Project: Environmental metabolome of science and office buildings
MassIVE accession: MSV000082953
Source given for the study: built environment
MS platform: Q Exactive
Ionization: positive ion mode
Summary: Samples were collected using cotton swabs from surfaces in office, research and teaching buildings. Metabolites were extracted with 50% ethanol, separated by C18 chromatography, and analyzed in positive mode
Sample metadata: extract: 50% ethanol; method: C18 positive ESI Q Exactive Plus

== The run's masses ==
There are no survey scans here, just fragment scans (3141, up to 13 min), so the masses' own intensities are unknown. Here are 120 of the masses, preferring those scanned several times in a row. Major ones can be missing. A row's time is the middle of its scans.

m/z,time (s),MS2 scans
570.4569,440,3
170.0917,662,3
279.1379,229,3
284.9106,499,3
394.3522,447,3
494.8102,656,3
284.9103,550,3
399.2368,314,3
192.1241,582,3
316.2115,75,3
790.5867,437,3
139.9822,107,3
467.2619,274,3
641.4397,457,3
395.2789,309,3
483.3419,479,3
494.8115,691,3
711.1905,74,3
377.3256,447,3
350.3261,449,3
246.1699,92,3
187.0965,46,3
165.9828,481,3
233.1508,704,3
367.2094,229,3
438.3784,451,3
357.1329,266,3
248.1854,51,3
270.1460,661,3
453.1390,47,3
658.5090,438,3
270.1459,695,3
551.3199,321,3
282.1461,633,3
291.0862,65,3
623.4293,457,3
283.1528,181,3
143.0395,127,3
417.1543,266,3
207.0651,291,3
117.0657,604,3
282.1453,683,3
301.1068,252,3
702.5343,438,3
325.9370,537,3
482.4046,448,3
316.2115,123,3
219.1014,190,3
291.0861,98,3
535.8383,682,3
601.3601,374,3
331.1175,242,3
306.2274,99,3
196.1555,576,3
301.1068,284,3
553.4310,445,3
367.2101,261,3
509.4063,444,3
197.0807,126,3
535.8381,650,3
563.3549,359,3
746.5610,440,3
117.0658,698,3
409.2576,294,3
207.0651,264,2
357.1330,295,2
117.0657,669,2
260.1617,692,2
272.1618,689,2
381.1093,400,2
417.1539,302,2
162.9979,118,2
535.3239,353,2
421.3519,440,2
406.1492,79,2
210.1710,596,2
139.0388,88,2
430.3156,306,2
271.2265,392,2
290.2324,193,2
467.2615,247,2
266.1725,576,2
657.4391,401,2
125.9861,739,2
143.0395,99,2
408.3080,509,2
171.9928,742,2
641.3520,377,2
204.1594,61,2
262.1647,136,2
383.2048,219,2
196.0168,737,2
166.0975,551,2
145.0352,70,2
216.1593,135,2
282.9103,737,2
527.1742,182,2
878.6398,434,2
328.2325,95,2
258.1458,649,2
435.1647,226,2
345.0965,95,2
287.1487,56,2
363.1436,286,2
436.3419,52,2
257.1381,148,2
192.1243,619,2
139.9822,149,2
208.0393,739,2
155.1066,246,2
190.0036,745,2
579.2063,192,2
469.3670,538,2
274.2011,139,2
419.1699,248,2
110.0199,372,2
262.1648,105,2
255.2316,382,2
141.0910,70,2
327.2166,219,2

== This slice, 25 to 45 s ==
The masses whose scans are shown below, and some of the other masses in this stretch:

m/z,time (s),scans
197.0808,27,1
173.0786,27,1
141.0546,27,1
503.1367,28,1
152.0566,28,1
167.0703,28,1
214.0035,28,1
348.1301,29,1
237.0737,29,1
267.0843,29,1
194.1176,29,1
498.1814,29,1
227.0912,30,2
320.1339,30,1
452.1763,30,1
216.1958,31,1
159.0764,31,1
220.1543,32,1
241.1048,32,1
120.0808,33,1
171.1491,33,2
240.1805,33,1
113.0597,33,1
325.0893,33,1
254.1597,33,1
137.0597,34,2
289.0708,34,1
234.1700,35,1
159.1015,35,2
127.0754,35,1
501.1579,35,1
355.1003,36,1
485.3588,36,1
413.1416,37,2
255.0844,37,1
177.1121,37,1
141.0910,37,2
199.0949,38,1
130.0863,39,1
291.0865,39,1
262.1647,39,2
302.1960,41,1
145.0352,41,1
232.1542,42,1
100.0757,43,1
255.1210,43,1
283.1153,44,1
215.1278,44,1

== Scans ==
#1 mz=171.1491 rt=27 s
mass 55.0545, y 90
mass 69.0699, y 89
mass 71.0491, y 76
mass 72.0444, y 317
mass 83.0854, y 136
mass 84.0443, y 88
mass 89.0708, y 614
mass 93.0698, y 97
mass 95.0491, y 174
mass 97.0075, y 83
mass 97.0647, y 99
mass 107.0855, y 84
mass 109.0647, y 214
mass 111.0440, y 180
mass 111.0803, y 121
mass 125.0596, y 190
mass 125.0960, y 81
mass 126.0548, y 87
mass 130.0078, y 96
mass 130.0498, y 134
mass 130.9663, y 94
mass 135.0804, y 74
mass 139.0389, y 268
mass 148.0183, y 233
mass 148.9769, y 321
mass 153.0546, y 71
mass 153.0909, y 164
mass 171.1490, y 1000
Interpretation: C9H19N2O+; most likely C9H18N2O as [M+H]+. No structure assigned.

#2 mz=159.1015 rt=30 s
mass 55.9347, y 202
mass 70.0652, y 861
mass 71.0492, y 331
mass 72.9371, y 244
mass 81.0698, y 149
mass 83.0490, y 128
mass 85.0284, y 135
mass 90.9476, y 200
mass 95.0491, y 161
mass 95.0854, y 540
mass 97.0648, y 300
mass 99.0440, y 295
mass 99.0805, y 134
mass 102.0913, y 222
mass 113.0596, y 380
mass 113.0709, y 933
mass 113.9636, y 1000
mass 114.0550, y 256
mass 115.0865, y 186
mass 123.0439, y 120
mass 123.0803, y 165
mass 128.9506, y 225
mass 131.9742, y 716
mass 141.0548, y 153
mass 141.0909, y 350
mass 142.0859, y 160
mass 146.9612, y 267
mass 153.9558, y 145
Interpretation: Precursor loses H2O to 141.0909, 2 H2O to 123.0803, C2H6O to 113.0596, CH2O2 + H2O to 95.0854. Low-mass fragments fit 141.0909 C8H13O2+, 115.0865 C5H11N2O+, 114.0550 C5H8NO2+, 113.0709 C5H9N2O+, 113.0596 C6H9O2+, 102.0913 C5H12NO+, 99.0805 C6H11O+, 99.0440 C5H7O2+, 97.0648 C6H9O+, 95.0854 C7H11+, 85.0284 C4H5O2+, 83.0490 C5H7O+, 81.0698 C6H9+, 71.0492 C4H7O+. Formula: undetermined. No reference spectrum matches.

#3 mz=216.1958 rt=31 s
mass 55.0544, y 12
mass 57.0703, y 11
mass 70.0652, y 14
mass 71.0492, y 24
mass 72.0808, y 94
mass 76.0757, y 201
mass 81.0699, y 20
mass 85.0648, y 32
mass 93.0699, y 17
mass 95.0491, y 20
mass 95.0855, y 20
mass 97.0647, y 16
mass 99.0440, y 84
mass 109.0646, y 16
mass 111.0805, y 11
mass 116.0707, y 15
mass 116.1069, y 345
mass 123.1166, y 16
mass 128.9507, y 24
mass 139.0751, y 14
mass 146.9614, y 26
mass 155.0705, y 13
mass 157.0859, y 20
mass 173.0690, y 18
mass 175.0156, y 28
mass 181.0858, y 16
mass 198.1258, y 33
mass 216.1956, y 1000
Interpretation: C12H26NO2+; most likely C12H25NO2 as [M+H]+. No structure assigned.
Peak formulas, by exact mass: 216.1956 C12H26NO2+ (precursor); 123.1166 C9H15+; 116.1069 C6H14NO+; 116.0707 C5H10NO2+; 109.0646 C7H9O+; 99.0440 C5H7O2+; 97.0647 C6H9O+; 95.0855 C7H11+; 95.0491 C6H7O+; 93.0699 C7H9+; 85.0648 C5H9O+; 81.0699 C6H9+; 76.0757 C3H10NO+; 72.0808 C4H10N+; 71.0492 C4H7O+
Candidates for C12H25NO2 [M+H]+, with the chance of each: 1-(2-hydroxypropyl)-2,2,6,6-tetramethylpiperidin-4-ol, CC(O)CN1C(C)(C)CC(O)CC1(C)C: 7%; 1-(3-hydroxypropyl)-2,2,6,6-tetramethylpiperidin-4-ol, CC1(C)CC(O)CC(C)(C)N1CCCO (in silico): 5%; none of these: 88%

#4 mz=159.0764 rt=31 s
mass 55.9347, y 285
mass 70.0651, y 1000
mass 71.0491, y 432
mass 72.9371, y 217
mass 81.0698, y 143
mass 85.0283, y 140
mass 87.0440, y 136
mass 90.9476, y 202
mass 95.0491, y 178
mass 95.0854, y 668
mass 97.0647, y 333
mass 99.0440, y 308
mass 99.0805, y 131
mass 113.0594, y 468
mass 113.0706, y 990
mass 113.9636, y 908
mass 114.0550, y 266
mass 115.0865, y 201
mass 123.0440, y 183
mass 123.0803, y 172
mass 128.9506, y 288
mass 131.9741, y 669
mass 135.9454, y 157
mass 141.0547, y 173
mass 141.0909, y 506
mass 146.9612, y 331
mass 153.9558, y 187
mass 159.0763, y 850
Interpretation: C6H11N2O3+; most likely C6H10N2O3 as [M+H]+. No structure assigned.

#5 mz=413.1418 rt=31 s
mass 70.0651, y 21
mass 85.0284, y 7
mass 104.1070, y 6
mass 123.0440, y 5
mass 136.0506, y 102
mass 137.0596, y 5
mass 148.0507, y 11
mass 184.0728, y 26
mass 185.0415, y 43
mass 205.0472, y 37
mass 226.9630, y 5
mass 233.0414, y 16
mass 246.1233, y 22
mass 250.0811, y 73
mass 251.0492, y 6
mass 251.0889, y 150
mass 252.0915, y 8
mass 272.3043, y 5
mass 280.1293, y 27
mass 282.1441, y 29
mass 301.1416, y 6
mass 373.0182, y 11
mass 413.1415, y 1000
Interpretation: Precursor loses C6H10O5 to 251.0889. Low-mass fragments fit 70.0651 C4H8N+. Formula: undetermined. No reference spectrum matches.

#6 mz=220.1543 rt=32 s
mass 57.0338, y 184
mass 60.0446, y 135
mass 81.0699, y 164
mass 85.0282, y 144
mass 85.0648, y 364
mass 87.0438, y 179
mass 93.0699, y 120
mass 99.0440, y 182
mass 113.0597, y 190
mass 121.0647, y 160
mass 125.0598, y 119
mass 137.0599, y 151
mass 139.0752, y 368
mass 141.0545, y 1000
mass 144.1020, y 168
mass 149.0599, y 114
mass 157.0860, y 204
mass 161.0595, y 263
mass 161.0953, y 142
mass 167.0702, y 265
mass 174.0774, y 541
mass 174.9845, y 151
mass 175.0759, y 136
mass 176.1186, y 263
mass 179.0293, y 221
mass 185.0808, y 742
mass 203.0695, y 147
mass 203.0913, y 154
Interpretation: Ion formula probably C10H22NO4+.

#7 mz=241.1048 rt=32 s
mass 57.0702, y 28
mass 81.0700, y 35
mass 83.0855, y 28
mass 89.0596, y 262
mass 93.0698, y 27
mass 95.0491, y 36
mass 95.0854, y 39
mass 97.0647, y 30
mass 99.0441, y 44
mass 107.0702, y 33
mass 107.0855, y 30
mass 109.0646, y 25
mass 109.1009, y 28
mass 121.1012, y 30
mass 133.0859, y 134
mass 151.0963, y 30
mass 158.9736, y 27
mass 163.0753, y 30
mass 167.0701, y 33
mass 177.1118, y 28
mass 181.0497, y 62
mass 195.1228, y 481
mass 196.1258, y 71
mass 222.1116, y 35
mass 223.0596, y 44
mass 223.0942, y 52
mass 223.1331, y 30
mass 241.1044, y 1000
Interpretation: Ion formula probably C10H18NaO5+.

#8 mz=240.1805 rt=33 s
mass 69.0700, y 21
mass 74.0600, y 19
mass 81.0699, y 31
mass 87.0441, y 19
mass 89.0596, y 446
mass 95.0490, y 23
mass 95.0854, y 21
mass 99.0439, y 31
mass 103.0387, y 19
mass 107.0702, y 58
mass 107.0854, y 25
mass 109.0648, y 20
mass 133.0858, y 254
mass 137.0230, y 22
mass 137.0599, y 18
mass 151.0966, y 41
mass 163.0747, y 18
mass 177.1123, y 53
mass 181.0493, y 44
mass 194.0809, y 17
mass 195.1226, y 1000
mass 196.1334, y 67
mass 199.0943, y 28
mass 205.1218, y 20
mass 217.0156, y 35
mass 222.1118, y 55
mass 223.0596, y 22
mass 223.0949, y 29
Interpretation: Tentatively 3,6,9,12-Tetraoxatetradecan-1-ol, CCOCCOCCOCCOCCO (C10H22O5, [M+NH4]+). Class: Organooxygen compounds.
Peak formulas, by exact mass: 195.1226 C8H19O5+ (loss of C2H7N); 177.1123 C8H17O4+; 151.0966 C6H15O4+ (loss of C4H11NO); 107.0702 C4H11O3+; 89.0596 C4H9O2+
Candidates for C10H22O5 [M+NH4]+, with the chance of each: 3,6,9,12-Tetraoxatetradecan-1-ol, CCOCCOCCOCCOCCO: 70%; none of these: 30%

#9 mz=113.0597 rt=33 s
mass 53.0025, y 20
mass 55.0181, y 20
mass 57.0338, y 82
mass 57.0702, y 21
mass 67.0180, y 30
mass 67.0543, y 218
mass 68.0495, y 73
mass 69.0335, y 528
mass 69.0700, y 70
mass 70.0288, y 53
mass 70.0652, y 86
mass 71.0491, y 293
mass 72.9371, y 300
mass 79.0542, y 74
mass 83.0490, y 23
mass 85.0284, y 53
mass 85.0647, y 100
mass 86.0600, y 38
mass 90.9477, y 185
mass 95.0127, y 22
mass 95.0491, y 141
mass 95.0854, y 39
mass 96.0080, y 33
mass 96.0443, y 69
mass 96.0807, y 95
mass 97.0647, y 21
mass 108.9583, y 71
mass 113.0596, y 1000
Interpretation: Precursor loses H2O to 95.0491, CO to 85.0647, C2H2O to 71.0491, CH2O2 to 67.0543. Low-mass fragments fit 95.0491 C6H7O+, 85.0647 C5H9O+, 85.0284 C4H5O2+, 79.0542 C6H7+, 71.0491 C4H7O+, 70.0288 C3H4NO+, 69.0700 C5H9+, 69.0335 C4H5O+, 68.0495 C4H6N+, 67.0543 C5H7+, 67.0180 C4H3O+, 57.0338 C3H5O+. Formula: undetermined. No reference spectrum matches.

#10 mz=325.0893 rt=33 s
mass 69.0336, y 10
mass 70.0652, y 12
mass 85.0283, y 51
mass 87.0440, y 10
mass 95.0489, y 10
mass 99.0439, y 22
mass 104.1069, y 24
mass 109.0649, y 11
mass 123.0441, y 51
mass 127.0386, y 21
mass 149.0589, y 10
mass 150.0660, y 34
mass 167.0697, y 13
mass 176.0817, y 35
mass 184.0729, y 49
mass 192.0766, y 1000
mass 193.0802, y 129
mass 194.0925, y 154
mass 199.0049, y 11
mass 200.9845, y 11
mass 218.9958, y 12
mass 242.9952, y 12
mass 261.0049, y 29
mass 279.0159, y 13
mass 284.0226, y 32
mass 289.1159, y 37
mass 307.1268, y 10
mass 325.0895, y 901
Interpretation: The ion is C13H18NaO8+. Another ion of the same compound would help confirm this.

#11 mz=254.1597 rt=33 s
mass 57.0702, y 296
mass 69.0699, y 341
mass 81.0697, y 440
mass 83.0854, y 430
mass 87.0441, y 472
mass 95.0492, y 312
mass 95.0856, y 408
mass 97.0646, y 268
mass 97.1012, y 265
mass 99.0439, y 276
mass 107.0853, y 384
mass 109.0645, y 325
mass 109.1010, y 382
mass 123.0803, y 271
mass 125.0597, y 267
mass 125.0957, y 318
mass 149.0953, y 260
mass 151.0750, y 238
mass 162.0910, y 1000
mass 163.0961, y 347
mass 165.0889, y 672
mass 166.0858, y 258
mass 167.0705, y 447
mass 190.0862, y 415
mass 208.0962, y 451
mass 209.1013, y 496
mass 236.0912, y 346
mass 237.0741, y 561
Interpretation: The ion is C10H24NO6+. This scan alone may not settle the call.
Peak formulas, by exact mass: 209.1013 C8H17O6+ (loss of C2H7N); 166.0858 C9H12NO2+; 151.0750 C9H11O2+; 125.0597 C7H9O2+; 123.0803 C8H11O+; 109.1010 C8H13+; 109.0645 C7H9O+; 107.0853 C8H11+; 99.0439 C5H7O2+; 97.1012 C7H13+; 97.0646 C6H9O+; 95.0856 C7H11+; 95.0492 C6H7O+; 87.0441 C4H7O2+; 83.0854 C6H11+; 81.0697 C6H9+; 69.0699 C5H9+; 57.0702 C4H9+

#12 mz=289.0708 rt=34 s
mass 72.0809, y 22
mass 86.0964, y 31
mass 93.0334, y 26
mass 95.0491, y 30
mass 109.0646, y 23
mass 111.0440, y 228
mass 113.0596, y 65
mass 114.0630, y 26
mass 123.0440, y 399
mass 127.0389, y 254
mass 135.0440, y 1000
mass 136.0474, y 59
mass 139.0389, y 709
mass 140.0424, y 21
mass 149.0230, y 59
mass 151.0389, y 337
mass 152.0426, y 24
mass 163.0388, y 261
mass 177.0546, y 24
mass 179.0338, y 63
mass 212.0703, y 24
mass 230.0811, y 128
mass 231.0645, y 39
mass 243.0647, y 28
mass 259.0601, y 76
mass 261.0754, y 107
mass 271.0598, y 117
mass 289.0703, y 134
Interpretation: C15H13O6+; most likely C15H12O6 as [M+H]+. No structure assigned.
Peak formulas, by exact mass: 289.0703 C15H13O6+ (precursor); 271.0598 C15H11O5+ (loss of H2O); 261.0754 C14H13O5+ (loss of CO); 259.0601 C14H11O5+ (loss of CH2O); 179.0338 C9H7O4+; 163.0388 C9H7O3+; 151.0389 C8H7O3+; 149.0230 C8H5O3+; 139.0389 C7H7O3+; 135.0440 C8H7O2+; 127.0389 C6H7O3+; 123.0440 C7H7O2+; 111.0440 C6H7O2+
Candidates for C15H12O6 [M+H]+, with the chance of each: 2-(3,4-dihydroxyphenyl)-2H-chromene-3,5,7-triol, OC1=Cc2c(O)cc(O)cc2OC1c1ccc(O)c(O)c1: 12%; Oc1ccc2c(c1)OC1c3c(O)cc(O)cc3OC2C1O: 6%; 2-(2,6-dihydroxyphenyl)-5,7-dihydroxy-4H-chromen-3-one, O=C1Cc2c(O)cc(O)cc2OC1c1c(O)cccc1O: 5%; none of these: 77%

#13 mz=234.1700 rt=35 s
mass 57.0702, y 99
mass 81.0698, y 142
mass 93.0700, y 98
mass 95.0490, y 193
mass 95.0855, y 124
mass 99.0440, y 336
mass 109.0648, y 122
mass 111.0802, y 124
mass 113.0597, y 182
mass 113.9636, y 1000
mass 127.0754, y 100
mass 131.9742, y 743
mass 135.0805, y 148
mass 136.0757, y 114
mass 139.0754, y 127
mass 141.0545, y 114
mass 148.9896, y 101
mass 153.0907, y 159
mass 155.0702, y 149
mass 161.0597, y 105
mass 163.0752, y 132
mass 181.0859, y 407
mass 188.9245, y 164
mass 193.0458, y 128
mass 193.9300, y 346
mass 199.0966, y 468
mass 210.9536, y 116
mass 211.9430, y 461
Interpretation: Ion formula probably C11H24NO4+. Much of the strong signal is not assigned to this ion.

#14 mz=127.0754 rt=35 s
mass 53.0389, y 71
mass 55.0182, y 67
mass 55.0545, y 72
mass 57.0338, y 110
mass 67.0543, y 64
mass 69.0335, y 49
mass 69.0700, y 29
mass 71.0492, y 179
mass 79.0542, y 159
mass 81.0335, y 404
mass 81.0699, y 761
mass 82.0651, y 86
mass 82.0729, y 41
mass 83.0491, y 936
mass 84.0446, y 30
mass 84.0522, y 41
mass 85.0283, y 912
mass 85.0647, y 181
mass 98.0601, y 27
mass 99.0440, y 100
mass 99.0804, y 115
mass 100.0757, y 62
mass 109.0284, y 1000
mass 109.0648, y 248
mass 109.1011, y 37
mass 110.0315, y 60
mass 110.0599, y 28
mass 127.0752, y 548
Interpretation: C7H11O2+; most likely C7H10O2 as [M+H]+. No structure assigned.
Peak formulas, by exact mass: 127.0752 C7H11O2+ (precursor); 109.0648 C7H9O+ (loss of H2O); 99.0804 C6H11O+ (loss of CO); 99.0440 C5H7O2+ (loss of C2H4); 85.0647 C5H9O+ (loss of C2H2O); 85.0283 C4H5O2+ (loss of C3H6); 83.0491 C5H7O+ (loss of C2H4O); 81.0699 C6H9+ (loss of CH2O2); 81.0335 C5H5O+ (loss of C2H6O); 79.0542 C6H7+ (loss of CH4O2); 71.0492 C4H7O+ (loss of C3H4O); 69.0335 C4H5O+ (loss of C3H6O); 67.0543 C5H7+ (loss of C2H4O2); 57.0338 C3H5O+ (loss of C4H6O); 55.0545 C4H7+ (loss of C3H4O2); 55.0182 C3H3O+ (loss of C4H8O); 53.0389 C4H5+ (loss of C3H6O2)

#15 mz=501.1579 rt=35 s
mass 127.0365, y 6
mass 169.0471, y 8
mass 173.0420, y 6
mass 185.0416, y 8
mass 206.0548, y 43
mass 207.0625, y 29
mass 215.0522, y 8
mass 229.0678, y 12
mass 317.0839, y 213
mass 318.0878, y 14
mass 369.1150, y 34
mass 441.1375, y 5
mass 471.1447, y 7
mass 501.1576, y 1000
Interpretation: Tentatively COc1cc(OC)c(OC2OC(COC3OCC(O)(CO)C3O)C(O)C(O)C2O)c(OC)c1 or a related isomer (C20H30O13, [M+Na]+).
Peak formulas, by exact mass: 501.1576 C20H30NaO13+ (precursor); 369.1150 C15H22NaO9+; 317.0839 C11H18NaO9+; 229.0678 C8H14NaO6+; 207.0625 C9H12NaO4+; 206.0548 C9H11NaO4+•

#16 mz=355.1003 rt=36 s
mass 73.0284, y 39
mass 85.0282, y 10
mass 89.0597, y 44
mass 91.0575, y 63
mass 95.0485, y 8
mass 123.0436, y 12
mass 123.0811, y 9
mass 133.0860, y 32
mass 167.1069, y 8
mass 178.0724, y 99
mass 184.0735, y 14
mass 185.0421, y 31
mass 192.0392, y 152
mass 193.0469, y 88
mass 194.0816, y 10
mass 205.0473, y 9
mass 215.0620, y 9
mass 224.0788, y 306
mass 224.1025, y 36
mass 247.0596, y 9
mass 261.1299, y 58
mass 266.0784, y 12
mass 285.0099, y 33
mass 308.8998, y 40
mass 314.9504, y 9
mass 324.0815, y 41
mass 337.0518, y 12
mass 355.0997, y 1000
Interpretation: The ion is C14H20NaO9+.

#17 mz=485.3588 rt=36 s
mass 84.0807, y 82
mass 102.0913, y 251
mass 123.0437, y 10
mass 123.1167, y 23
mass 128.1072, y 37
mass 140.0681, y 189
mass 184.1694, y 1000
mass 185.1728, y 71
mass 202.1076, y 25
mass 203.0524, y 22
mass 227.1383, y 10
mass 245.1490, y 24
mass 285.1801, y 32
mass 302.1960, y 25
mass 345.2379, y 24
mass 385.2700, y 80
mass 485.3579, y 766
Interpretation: C26H49N2O6+; most likely C26H48N2O6 as [M+H]+. No structure assigned.
Peak formulas, by exact mass: 485.3579 C26H49N2O6+ (precursor); 385.2700 C20H37N2O5+; 184.1694 C11H22NO+; 102.0913 C5H12NO+; 84.0807 C5H10N+
Candidates for C26H48N2O6 [M+H]+, with the chance of each: CC1(C)CC(OC(=O)CCC(=O)OC2CC(C)(C)N(CCO)C(C)(C)C2)CC(C)(C)N1CCO: 49%; CCON1C(C)(C)CC(OC(=O)CCC(=O)OC2CC(C)(C)N(OCC)C(C)(C)C2)CC1(C)C: 5%; none of these: 46%

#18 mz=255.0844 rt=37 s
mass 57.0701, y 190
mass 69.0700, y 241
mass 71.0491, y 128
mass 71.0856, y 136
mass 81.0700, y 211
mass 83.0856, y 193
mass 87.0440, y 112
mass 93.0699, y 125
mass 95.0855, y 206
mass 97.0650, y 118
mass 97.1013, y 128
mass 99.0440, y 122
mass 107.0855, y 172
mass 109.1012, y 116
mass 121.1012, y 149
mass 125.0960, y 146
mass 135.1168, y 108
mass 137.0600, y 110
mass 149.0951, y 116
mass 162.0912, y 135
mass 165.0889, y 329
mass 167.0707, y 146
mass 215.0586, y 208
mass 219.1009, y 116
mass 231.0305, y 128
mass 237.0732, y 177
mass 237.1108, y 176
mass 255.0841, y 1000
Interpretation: Ion formula probably C10H16NaO6+.
Peak formulas, by exact mass: 255.0841 C10H16NaO6+ (precursor); 237.0732 C10H14NaO5+ (loss of H2O); 167.0707 C9H11O3+; 165.0889 C8H14NaO2+ (loss of C2H2O4); 137.0600 C8H9O2+; 109.1012 C8H13+; 107.0855 C8H11+; 99.0440 C5H7O2+; 97.1013 C7H13+; 97.0650 C6H9O+; 95.0855 C7H11+; 93.0699 C7H9+; 87.0440 C4H7O2+; 83.0856 C6H11+; 81.0700 C6H9+; 71.0856 C5H11+; 71.0491 C4H7O+; 69.0700 C5H9+; 57.0701 C4H9+

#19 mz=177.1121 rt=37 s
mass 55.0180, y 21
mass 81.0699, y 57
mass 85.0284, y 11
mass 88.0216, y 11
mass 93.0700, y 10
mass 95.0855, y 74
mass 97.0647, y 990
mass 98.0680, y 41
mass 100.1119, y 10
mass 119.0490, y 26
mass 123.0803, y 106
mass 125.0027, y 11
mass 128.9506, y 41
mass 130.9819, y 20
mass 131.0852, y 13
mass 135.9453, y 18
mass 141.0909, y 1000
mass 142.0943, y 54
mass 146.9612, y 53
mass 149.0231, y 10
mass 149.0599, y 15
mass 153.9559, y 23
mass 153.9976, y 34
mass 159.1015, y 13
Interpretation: C8H17O4+; most likely C8H16O4 as [M+H]+. No structure assigned.
Peak formulas, by exact mass: 141.0909 C8H13O2+ (loss of 2 H2O); 123.0803 C8H11O+ (loss of 3 H2O); 97.0647 C6H9O+; 95.0855 C7H11+; 81.0699 C6H9+
Candidates for C8H16O4 [M+H]+, with the chance of each: CC(O)C1(O)CCC(O)OC1C (in silico): 18%; 2,3-Dihydropyrenophorolic acid, CC(O)CCC(O)CCC(=O)O: 4%; none of these: 78%

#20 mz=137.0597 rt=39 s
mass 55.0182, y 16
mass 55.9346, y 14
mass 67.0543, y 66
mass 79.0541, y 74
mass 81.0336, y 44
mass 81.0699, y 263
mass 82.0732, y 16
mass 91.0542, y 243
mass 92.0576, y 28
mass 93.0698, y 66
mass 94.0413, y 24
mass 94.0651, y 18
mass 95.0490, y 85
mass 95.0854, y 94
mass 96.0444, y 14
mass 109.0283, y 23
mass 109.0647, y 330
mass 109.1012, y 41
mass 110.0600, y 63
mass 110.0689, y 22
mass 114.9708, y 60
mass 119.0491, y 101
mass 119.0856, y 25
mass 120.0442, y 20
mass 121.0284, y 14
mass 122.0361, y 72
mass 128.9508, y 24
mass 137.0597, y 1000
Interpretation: The ion is C8H9O2+.
Peak formulas, by exact mass: 137.0597 C8H9O2+ (precursor); 122.0361 C7H6O2+•; 121.0284 C7H5O2+ (loss of CH4); 119.0491 C8H7O+ (loss of H2O); 109.0647 C7H9O+ (loss of CO); 109.0283 C6H5O2+ (loss of C2H4); 95.0490 C6H7O+ (loss of C2H2O); 93.0698 C7H9+ (loss of CO2); 91.0542 C7H7+ (loss of CH2O2); 81.0699 C6H9+ (loss of C2O2); 81.0336 C5H5O+ (loss of C3H4O); 79.0541 C6H7+ (loss of C2H2O2); 67.0543 C5H7+ (loss of C3H2O2); 55.0182 C3H3O+ (loss of C5H6O)

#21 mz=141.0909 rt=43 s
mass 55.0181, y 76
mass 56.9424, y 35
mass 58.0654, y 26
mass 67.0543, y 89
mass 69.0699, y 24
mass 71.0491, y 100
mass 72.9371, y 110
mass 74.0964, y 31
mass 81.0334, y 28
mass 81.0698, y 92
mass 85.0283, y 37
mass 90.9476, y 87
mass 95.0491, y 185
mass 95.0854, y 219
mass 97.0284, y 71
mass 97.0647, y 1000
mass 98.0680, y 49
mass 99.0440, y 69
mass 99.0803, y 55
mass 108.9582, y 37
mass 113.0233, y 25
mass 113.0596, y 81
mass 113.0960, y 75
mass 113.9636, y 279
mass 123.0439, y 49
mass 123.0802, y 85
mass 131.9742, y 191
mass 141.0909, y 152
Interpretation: Comes out with scan 19, and the two masses fit one molecule, C8H16O4, as [M+H]+ there and [M+H-2H2O]+ here. The ion is then C8H13O2+.
Peak formulas, by exact mass: 141.0909 C8H13O2+ (precursor); 123.0802 C8H11O+ (loss of H2O); 113.0960 C7H13O+ (loss of CO); 113.0596 C6H9O2+ (loss of C2H4); 99.0803 C6H11O+ (loss of C2H2O); 99.0440 C5H7O2+ (loss of C3H6); 97.0647 C6H9O+ (loss of C2H4O); 97.0284 C5H5O2+ (loss of C3H8); 95.0854 C7H11+ (loss of CH2O2); 95.0491 C6H7O+ (loss of C2H6O); 81.0698 C6H9+ (loss of C2H4O2); 71.0491 C4H7O+ (loss of C4H6O); 67.0543 C5H7+ (loss of C3H6O2); 55.0181 C3H3O+ (loss of C5H10O)

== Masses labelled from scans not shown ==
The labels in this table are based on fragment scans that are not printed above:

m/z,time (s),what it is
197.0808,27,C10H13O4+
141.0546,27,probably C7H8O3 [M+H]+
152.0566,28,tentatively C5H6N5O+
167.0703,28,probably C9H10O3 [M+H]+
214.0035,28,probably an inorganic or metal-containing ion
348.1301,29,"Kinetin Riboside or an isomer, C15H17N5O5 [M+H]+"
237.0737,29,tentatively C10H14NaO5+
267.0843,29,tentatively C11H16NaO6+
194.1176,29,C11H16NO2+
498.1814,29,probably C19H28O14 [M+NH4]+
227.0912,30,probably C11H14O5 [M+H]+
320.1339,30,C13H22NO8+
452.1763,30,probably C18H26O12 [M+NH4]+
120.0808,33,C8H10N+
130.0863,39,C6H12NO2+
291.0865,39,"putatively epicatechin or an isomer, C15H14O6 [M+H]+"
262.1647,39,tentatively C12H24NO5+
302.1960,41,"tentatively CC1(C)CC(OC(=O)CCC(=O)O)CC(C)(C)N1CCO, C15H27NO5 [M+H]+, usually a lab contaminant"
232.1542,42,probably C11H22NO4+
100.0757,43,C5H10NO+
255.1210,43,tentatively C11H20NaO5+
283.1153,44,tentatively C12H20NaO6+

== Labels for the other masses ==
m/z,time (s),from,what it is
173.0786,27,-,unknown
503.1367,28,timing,probably [M+Na]+ of the molecule that gives 498.1814 (C19H28O14)
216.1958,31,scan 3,probably C12H25NO2 [M+H]+
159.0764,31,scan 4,probably C6H10N2O3 [M+H]+
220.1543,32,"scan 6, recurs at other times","tentatively C10H22NO4+ (perhaps background, or a peak's tail)"
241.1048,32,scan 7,tentatively C10H18NaO5+
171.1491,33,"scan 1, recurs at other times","probably C9H18N2O [M+H]+ (perhaps background, or a peak's tail)"
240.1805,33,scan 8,"tentatively 3,6,9,12-Tetraoxatetradecan-1-ol, C10H22O5 [M+NH4]+, usually a lab contaminant"
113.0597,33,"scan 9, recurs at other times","unknown (perhaps background, or a peak's tail)"
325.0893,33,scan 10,probably C13H18NaO8+
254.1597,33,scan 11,probably C10H24NO6+
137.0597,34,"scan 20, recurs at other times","C8H9O2+ (perhaps background, or a peak's tail)"
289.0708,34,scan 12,probably C15H12O6 [M+H]+
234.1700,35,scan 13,tentatively C11H24NO4+ (the spectrum may be mixed)
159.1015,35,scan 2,unknown
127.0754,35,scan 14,probably C7H10O2 [M+H]+
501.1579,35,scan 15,"tentatively COc1cc(OC)c(OC2OC(COC3OCC(O)(CO)C3O)C(O)C(O)C2O)c(OC)c1 or an isomer, C20H30O13 [M+Na]+"
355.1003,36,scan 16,probably C14H20NaO9+
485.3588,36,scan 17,probably C26H48N2O6 [M+H]+
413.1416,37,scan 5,unknown
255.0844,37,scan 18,tentatively C10H16NaO6+
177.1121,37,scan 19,probably C8H16O4 [M+H]+
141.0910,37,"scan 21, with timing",probably [M+H-2H2O]+ of the molecule that gives 177.1121 (C8H16O4)
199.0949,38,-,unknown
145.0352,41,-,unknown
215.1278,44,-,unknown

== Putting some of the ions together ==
- At 29 s, 2 masses probably come from one molecule, C19H28O14: 498.1814 [M+NH4]+ and 503.1367 [M+Na]+.
- At 37 s, 2 masses probably come from one molecule, C8H16O4: 177.1121 [M+H]+ and 141.0910 [M+H-2H2O]+.